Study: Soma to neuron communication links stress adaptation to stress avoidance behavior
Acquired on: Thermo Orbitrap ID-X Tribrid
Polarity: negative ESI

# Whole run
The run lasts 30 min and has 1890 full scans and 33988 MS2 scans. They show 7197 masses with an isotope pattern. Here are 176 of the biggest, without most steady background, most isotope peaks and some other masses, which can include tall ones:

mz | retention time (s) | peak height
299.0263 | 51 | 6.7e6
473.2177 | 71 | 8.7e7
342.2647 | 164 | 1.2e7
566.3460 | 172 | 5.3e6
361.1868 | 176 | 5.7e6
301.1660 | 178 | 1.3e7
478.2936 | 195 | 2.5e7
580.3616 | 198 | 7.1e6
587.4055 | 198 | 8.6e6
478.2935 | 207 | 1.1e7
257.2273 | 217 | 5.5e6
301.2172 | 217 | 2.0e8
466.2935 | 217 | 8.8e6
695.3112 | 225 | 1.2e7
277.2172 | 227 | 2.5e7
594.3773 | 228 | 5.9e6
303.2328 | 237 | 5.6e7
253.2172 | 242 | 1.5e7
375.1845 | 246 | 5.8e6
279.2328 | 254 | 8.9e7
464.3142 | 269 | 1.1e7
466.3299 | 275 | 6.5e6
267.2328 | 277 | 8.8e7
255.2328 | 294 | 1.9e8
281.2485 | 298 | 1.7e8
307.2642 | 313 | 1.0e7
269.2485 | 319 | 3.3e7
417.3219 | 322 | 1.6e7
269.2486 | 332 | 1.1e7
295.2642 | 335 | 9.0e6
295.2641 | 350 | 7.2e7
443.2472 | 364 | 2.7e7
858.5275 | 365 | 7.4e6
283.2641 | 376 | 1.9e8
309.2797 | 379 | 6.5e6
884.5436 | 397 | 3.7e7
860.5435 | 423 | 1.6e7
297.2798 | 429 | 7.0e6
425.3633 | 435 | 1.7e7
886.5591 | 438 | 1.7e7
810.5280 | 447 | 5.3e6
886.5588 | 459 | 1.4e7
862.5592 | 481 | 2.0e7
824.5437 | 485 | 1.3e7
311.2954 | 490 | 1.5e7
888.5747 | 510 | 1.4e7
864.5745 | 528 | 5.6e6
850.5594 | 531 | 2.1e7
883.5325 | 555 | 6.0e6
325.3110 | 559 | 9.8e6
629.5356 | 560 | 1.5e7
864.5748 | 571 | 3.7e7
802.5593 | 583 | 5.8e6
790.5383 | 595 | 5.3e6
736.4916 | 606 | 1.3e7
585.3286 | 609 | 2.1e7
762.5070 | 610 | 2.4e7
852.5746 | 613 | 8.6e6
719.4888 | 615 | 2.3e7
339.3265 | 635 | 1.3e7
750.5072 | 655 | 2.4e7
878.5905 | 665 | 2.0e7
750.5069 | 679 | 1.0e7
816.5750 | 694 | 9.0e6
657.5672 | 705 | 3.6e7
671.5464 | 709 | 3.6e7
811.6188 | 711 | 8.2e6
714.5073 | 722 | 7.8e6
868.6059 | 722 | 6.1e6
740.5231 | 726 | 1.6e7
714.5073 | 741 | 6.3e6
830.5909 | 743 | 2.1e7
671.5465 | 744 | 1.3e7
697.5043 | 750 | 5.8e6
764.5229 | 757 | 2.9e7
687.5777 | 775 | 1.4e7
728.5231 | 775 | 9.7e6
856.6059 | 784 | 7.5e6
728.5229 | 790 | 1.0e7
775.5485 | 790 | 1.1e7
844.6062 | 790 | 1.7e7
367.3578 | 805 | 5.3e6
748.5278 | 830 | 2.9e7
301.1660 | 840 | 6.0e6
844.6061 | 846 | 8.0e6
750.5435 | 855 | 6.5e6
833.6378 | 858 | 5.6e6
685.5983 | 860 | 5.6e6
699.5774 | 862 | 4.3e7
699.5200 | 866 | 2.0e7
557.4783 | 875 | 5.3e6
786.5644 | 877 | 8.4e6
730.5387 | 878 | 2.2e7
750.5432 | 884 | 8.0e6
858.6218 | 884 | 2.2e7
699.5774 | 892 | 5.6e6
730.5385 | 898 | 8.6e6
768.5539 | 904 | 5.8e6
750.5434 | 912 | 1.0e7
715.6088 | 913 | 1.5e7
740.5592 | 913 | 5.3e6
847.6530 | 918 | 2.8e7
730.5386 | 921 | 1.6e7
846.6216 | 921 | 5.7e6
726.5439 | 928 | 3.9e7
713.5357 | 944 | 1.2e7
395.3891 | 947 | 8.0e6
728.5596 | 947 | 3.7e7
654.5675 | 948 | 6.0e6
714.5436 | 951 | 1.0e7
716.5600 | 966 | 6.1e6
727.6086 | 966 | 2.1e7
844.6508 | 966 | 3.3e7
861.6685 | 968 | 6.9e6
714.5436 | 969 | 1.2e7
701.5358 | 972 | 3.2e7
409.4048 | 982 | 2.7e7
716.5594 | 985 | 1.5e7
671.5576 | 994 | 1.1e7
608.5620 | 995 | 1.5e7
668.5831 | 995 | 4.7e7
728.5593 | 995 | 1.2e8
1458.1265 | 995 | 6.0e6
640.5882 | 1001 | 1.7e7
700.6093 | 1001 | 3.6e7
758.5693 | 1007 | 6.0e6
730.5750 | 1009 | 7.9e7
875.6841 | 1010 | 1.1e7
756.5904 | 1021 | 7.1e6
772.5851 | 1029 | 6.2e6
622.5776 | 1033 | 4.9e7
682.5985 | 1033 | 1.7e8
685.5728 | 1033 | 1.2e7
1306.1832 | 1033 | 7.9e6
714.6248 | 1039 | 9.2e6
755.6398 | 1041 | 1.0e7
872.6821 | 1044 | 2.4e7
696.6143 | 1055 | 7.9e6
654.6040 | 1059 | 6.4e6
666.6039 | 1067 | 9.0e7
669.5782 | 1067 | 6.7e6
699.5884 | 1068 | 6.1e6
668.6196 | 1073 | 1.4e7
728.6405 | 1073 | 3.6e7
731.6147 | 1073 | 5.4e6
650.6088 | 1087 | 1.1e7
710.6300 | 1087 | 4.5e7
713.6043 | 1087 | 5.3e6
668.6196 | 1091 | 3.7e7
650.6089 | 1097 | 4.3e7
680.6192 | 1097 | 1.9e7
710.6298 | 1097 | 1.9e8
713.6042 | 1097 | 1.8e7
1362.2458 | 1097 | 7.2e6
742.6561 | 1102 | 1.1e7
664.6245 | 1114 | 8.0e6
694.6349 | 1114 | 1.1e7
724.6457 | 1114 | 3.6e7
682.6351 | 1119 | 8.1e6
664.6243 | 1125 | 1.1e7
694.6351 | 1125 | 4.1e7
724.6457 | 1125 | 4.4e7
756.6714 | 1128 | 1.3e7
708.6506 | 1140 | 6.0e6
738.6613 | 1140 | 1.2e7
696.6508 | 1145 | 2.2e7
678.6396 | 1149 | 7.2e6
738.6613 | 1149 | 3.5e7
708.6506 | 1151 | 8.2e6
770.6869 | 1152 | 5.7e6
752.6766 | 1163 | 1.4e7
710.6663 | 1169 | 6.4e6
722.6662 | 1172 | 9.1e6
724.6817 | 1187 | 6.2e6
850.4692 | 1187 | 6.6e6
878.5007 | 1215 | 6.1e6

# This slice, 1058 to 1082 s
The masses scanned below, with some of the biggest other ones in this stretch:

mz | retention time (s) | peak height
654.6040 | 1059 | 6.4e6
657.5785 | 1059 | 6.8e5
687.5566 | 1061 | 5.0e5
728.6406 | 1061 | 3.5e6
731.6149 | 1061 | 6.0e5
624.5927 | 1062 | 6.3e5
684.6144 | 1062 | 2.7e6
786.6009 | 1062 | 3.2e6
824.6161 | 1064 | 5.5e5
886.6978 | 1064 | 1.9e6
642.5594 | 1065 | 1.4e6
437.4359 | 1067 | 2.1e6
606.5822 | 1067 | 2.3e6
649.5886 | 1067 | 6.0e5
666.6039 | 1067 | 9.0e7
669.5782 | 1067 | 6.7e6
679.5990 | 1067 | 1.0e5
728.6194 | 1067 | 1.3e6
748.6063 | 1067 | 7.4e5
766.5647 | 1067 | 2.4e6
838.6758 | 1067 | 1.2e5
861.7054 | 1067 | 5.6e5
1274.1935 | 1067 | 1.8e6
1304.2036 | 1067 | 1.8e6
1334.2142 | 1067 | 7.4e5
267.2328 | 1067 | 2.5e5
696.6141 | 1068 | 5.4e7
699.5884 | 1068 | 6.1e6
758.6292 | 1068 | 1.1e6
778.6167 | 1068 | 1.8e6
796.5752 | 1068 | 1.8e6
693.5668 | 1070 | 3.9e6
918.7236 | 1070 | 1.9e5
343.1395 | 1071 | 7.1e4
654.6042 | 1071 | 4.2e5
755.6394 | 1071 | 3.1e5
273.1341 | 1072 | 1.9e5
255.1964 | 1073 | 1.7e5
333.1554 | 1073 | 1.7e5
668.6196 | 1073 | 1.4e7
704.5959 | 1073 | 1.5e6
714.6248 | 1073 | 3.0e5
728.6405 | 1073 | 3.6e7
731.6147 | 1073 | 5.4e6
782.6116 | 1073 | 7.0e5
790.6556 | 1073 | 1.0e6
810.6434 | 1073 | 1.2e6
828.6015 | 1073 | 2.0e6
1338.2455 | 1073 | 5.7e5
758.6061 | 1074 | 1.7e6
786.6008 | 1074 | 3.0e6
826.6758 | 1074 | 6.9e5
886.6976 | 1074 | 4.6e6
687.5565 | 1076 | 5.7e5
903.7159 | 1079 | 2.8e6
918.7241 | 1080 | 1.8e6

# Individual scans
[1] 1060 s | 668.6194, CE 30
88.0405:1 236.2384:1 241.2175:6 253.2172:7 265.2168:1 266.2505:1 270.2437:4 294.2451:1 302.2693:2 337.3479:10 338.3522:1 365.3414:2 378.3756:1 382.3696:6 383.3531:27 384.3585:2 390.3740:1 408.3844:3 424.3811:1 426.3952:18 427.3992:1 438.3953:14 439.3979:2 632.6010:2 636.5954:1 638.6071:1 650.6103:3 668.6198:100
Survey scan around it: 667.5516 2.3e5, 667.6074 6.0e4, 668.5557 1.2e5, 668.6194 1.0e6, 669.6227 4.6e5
Composition C41H82NO5-; not identified further. Estimated probability 1.00. Likely class: Sphingolipids.
Fragment ions: 668.6198: C41H82NO5- (precursor); 650.6103: C41H80NO4-; 438.3953: C27H52NO3-; 426.3952: C26H52NO3-; 408.3844: C26H50NO2-; 383.3531: C24H47O3-; 382.3696: C24H48NO2-; 365.3414: C24H45O2-; 337.3479: C23H45O-; 302.2693: C17H36NO3-; 270.2437: C16H32NO2-; 253.2172: C16H29O2-; 241.2175: C15H29O2-; 88.0405: C3H6NO2-

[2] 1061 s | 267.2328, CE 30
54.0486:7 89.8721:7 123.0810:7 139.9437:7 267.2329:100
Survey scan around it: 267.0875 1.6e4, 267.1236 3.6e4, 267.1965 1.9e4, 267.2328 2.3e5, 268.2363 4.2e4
Tentative composition C17H31O2-. May be an in-source fragment.

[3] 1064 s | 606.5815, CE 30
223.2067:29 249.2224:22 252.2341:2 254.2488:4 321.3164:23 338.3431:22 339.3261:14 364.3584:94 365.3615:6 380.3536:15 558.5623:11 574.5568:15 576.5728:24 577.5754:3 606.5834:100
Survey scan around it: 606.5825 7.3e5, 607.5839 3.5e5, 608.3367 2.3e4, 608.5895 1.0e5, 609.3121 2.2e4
Composition C39H76NO3-; not identified further. Estimated probability 1.00. Likely class: Sphingolipids.
Fragment ions: 606.5834: C39H76NO3- (precursor); 576.5728: C38H74NO2-; 574.5568: C38H72NO2-; 558.5623: C38H72NO-; 380.3536: C24H46NO2-; 364.3584: C24H46NO-; 339.3261: C22H43O2-; 338.3431: C22H44NO-; 321.3164: C22H41O-; 254.2488: C16H32NO-; 249.2224: C17H29O-; 223.2067: C15H27O-

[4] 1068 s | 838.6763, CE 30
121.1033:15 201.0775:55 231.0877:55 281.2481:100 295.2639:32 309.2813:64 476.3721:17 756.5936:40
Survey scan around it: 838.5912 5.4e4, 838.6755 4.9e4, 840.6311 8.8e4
Tentative composition C49H92NO9-. This ion alone may not settle the call. Estimated probability 0.62. The spectrum may be mixed.
Fragment ions: 295.2639: C19H35O2-; 281.2481: C18H33O2-; 231.0877: C10H15O6-; 201.0775: C9H13O5-

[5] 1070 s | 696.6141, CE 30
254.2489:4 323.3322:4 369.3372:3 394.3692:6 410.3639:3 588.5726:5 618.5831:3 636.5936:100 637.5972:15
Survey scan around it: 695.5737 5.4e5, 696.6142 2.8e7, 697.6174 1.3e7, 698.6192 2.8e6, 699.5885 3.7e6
Composition C42H82NO6-; not identified further. Estimated probability 1.00.
Fragment ions: 636.5936: C40H78NO4-; 588.5726: C39H74NO2-; 394.3692: C25H48NO2-

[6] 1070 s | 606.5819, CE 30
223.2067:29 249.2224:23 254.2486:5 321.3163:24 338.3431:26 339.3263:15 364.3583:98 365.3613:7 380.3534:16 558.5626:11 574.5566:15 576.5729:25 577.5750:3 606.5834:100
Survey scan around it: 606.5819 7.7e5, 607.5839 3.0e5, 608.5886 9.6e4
Composition C39H76NO3-; not identified further. Estimated probability 1.00. Likely class: Sphingolipids.
Fragment ions: 606.5834: C39H76NO3- (precursor); 576.5729: C38H74NO2-; 574.5566: C38H72NO2-; 558.5626: C38H72NO-; 380.3534: C24H46NO2-; 364.3583: C24H46NO-; 339.3263: C22H43O2-; 338.3431: C22H44NO-; 321.3163: C22H41O-; 254.2486: C16H32NO-; 249.2224: C17H29O-; 223.2067: C15H27O-

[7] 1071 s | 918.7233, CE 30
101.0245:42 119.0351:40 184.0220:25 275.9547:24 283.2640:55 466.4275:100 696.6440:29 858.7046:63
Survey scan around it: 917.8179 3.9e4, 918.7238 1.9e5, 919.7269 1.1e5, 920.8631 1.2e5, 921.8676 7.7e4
Ion C51H100NO12-, likely [M+CH3COO]- of C49H97NO10; structure open. Estimated probability 0.93.
Fragment ions: 858.7046: C49H96NO10-; 466.4275: C29H56NO3-; 283.2640: C18H35O2-; 119.0351: C4H7O4-; 101.0245: C4H5O3-

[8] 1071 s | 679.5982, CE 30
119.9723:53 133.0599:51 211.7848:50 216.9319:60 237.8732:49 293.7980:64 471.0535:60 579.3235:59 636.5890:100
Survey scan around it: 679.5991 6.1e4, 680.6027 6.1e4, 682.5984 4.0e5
Likely inorganic or metal-containing ion. Estimated probability 0.65.

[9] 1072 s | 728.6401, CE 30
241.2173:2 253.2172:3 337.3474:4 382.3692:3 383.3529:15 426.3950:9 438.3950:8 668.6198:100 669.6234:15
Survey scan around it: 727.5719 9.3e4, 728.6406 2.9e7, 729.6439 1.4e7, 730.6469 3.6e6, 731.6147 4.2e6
Ion C43H86NO7-, likely [M+CH3COO]- of C41H83NO5; structure open. Estimated probability 0.99. Likely class: Sphingolipids.
Fragment ions: 668.6198: C41H82NO5-; 438.3950: C27H52NO3-; 426.3950: C26H52NO3-; 383.3529: C24H47O3-

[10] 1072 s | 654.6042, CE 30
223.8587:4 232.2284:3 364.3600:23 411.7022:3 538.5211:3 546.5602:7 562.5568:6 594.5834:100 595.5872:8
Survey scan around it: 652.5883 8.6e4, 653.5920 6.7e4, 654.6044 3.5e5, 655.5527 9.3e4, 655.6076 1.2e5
Ion C40H80NO5-, likely [M+CH3COO]- of C38H77NO3; structure open. Estimated probability 0.93. Likely class: Sphingolipids.
Fragment ions: 594.5834: C38H76NO3-; 562.5568: C37H72NO2-; 546.5602: C37H72NO-

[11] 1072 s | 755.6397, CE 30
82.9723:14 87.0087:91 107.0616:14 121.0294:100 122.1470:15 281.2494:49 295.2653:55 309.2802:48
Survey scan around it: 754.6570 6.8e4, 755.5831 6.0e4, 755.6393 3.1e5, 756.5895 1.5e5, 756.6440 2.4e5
Not annotated.

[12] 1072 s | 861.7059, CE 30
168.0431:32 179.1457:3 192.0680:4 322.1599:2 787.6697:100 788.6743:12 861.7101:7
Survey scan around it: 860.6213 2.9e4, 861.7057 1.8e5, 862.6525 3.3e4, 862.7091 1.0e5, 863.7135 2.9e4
Lipid SM 41:0;O2 (C46H95N2O6P, [M+CH3COO]-); chains and positions are not fixed. Estimated probability 0.98.
Fragment ions: 861.7101: C48H98N2O8P- (precursor); 787.6697: C45H92N2O6P-; 168.0431: C4H11NO4P-

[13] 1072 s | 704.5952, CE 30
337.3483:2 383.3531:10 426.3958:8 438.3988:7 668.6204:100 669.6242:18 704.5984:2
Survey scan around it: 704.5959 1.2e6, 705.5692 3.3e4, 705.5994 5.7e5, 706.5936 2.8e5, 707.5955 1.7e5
Appears at about the same time as scan 9, and the two masses fit one molecule, C41H83NO5, as [M+CH3COO]- there and [M+Cl]- here. Lipid Cer 41:0;O4 (C41H83NO5, [M+Cl]-); chains and positions are not fixed. Estimated probability 0.98.
Fragment ions: 704.5984: C41H83ClNO5- (precursor); 668.6204: C41H82NO5-; 426.3958: C26H52NO3-; 383.3531: C24H47O3-

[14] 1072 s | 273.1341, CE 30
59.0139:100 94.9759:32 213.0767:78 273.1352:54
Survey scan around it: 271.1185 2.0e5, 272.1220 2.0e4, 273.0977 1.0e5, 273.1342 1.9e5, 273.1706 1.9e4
Tentative composition C13H21O6-. Estimated probability 0.81.
Fragment ions: 273.1352: C13H21O6- (precursor); 213.0767: C10H13O5-; 59.0139: C2H3O2-

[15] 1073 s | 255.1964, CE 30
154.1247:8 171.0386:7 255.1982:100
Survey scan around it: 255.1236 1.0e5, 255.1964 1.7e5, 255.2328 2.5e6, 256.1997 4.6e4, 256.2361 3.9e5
Tentative composition C15H27O3-. A better scan would help confirm this. The spectrum may be mixed.

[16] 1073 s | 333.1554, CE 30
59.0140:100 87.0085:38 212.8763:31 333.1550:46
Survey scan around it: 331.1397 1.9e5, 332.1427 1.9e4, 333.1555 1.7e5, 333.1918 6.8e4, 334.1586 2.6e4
Tentative composition C15H25O8-. Estimated probability 0.72.
Fragment ions: 333.1550: C15H25O8- (precursor); 87.0085: C3H3O3-; 59.0140: C2H3O2-

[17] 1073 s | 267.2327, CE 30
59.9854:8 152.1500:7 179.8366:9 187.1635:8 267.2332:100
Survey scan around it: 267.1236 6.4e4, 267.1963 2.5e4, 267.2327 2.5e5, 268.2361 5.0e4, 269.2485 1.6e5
Tentative composition C17H31O2-. A better scan would help confirm this.

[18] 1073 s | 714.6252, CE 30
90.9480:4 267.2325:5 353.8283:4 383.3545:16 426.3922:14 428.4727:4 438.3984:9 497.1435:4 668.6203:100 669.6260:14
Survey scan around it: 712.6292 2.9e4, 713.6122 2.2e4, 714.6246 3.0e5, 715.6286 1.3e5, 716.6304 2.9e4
Comes out with scan 13, and together they fit one molecule, C41H83NO5, as [M+Cl]- there and [M+HCOO]- here. That would make the ion C42H84NO7-.
Fragment ions: 668.6203: C41H82NO5-; 383.3545: C27H45N-•; 267.2325: C17H31O2-

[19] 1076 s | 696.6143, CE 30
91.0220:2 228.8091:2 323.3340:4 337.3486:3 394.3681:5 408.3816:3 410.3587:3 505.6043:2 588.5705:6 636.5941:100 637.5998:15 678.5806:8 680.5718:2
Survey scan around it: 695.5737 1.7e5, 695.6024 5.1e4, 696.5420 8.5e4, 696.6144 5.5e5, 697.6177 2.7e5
Composition C42H82NO6-; not identified further. Estimated probability 1.00.
Fragment ions: 636.5941: C40H78NO4-; 394.3681: C25H48NO2-

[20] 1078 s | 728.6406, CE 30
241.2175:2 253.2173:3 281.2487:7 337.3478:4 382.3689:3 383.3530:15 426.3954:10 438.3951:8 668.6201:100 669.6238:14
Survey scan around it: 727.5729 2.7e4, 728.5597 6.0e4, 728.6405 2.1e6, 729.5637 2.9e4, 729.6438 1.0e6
Ion C43H86NO7-, likely [M+CH3COO]- of C41H83NO5; structure open. Estimated probability 0.99. Likely class: Sphingolipids.
Fragment ions: 668.6201: C41H82NO5-; 438.3951: C27H52NO3-; 426.3954: C26H52NO3-; 383.3530: C24H47O3-; 281.2487: C18H33O2-

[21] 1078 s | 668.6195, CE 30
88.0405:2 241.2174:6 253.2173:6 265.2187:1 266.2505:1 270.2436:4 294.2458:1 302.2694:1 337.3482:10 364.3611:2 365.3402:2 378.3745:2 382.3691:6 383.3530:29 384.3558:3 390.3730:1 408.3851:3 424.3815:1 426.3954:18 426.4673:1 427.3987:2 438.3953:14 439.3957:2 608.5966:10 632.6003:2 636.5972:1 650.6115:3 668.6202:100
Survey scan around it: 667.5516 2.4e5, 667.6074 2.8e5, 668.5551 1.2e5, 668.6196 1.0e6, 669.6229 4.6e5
Appears at about the same time as scan 13, and together they fit one molecule, C41H83NO5, as [M+Cl]- there and [M-H]- here. That would make the ion C41H82NO5-.
Fragment ions: 668.6202: C41H82NO5- (precursor); 632.6003: C41H78NO3-; 438.3953: C27H52NO3-; 426.3954: C26H52NO3-; 408.3851: C26H50NO2-; 383.3530: C24H47O3-; 382.3691: C24H48NO2-; 378.3745: C25H48NO-; 337.3482: C23H45O-; 302.2694: C17H36NO3-; 270.2436: C16H32NO2-; 253.2173: C16H29O2-; 241.2174: C15H29O2-; 88.0405: C3H6NO2-

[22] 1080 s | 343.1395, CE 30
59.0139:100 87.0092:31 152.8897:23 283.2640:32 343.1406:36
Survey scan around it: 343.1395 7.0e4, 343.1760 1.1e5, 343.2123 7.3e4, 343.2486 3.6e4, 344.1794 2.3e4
Tentative composition C16H23O8-. A better scan would help confirm this. Estimated probability 0.88. The spectrum may be mixed.
Fragment ions: 343.1406: C16H23O8- (precursor); 87.0092: C3H3O3-; 59.0139: C2H3O2-

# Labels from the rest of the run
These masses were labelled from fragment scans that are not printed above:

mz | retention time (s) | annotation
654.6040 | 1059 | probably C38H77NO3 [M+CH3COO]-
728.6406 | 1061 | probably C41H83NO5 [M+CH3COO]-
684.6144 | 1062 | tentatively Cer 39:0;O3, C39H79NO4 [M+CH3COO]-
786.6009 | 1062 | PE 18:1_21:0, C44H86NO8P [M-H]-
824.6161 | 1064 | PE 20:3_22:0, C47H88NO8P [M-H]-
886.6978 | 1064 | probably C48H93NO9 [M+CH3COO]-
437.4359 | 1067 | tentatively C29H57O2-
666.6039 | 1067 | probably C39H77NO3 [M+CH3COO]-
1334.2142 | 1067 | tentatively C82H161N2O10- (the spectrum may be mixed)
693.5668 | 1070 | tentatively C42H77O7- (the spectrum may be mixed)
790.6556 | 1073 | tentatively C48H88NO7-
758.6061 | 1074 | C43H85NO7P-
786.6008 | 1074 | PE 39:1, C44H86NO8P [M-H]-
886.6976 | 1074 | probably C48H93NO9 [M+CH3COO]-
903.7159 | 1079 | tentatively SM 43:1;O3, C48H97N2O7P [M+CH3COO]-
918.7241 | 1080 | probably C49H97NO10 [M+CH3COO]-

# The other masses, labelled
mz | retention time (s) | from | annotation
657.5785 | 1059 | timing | probably [M+NO3]- of the molecule that gives 654.6040 (C38H77NO3)
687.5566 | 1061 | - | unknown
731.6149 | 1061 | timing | probably [M+NO3]- of the molecule that gives 728.6406 (C41H83NO5)
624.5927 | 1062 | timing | probably [M-H]- of the molecule that gives 684.6144 (tentatively Cer 39:0;O3)
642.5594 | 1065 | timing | probably [M+Cl]- of the molecule that gives 666.6039 (C39H77NO3)
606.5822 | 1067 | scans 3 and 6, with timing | probably [M-H]- of the molecule that gives 666.6039 (C39H77NO3)
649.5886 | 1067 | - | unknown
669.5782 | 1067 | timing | probably [M+NO3]- of the molecule that gives 666.6039 (C39H77NO3)
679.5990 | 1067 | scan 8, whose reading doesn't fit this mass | unknown
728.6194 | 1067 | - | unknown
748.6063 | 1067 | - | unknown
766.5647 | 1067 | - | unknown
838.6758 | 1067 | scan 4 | tentatively C49H92NO9- (the spectrum may be mixed)
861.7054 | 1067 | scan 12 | SM 41:0;O2, C46H95N2O6P [M+CH3COO]-
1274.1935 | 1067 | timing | probably [2M-H]- of the molecule that gives 696.6141 (C40H79NO4)
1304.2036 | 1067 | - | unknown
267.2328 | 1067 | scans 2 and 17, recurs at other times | tentatively C17H31O2- (perhaps background, or a peak's tail)
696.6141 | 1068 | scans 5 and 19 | C42H82NO6-, which with 699.5884 and 1274.1935 fits [M+CH3COO]- of C40H79NO4
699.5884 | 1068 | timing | probably [M+NO3]- of the molecule that gives 696.6141 (C40H79NO4)
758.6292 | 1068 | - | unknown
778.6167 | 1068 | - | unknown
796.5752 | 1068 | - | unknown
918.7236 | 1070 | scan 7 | probably C49H97NO10 [M+CH3COO]-
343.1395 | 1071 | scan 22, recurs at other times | tentatively C16H23O8- (the spectrum may be mixed) (perhaps background, or a peak's tail)
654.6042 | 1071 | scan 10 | probably C38H77NO3 [M+CH3COO]-
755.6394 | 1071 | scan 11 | unknown
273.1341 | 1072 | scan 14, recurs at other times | tentatively C13H21O6- (perhaps background, or a peak's tail)
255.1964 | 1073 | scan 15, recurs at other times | tentatively C15H27O3- (the spectrum may be mixed) (perhaps background, or a peak's tail)
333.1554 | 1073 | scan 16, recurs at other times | tentatively C15H25O8- (perhaps background, or a peak's tail)
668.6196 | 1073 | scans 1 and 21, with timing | probably [M-H]- of the molecule that gives 704.5959 (Cer 41:0;O4)
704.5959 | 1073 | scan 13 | Cer 41:0;O4, C41H83NO5 [M+Cl]-
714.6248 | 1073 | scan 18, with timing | probably [M+HCOO]- of the molecule that gives 704.5959 (Cer 41:0;O4)
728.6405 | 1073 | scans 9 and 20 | probably C41H83NO5 [M+CH3COO]-
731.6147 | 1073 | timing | probably [M+NO3]- of the molecule that gives 704.5959 (Cer 41:0;O4)
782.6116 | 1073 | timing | probably [M+CF3COO]- of the molecule that gives 704.5959 (Cer 41:0;O4)
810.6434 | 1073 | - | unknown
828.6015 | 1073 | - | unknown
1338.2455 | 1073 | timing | probably [2M-H]- of the molecule that gives 704.5959 (Cer 41:0;O4)
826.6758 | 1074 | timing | probably [M-H]- of the molecule that gives 886.6976 (C48H93NO9)
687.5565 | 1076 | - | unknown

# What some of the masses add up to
- At 1059 s, 2 masses probably come from one molecule, C38H77NO3: 654.6040 [M+CH3COO]- and 657.5785 [M+NO3]-.
- At 1061 s, 2 masses probably come from one molecule, C41H83NO5: 728.6406 [M+CH3COO]- and 731.6149 [M+NO3]-.
- At 1062 s, 2 masses probably come from one molecule, tentatively Cer 39:0;O3 (C39H79NO4): 684.6144 [M+CH3COO]- and 624.5927 [M-H]-.
- At 1067 s, 4 masses probably come from one molecule, C39H77NO3: 666.6039 [M+CH3COO]-, 606.5822 [M-H]-, 642.5594 [M+Cl]- and 669.5782 [M+NO3]-.
- At 1068 s, 3 masses probably come from one molecule, C40H79NO4: 696.6141 [M+CH3COO]-, 699.5884 [M+NO3]- and 1274.1935 [2M-H]-.
- At 1073 s, 6 masses probably come from one molecule, Cer 41:0;O4 (C41H83NO5): 704.5959 [M+Cl]-, 668.6196 [M-H]-, 714.6248 [M+HCOO]-, 731.6147 [M+NO3]-, 782.6116 [M+CF3COO]- and 1338.2455 [2M-H]-.
- At 1074 s, 2 masses probably come from one molecule, C48H93NO9: 886.6976 [M+CH3COO]- and 826.6758 [M-H]-.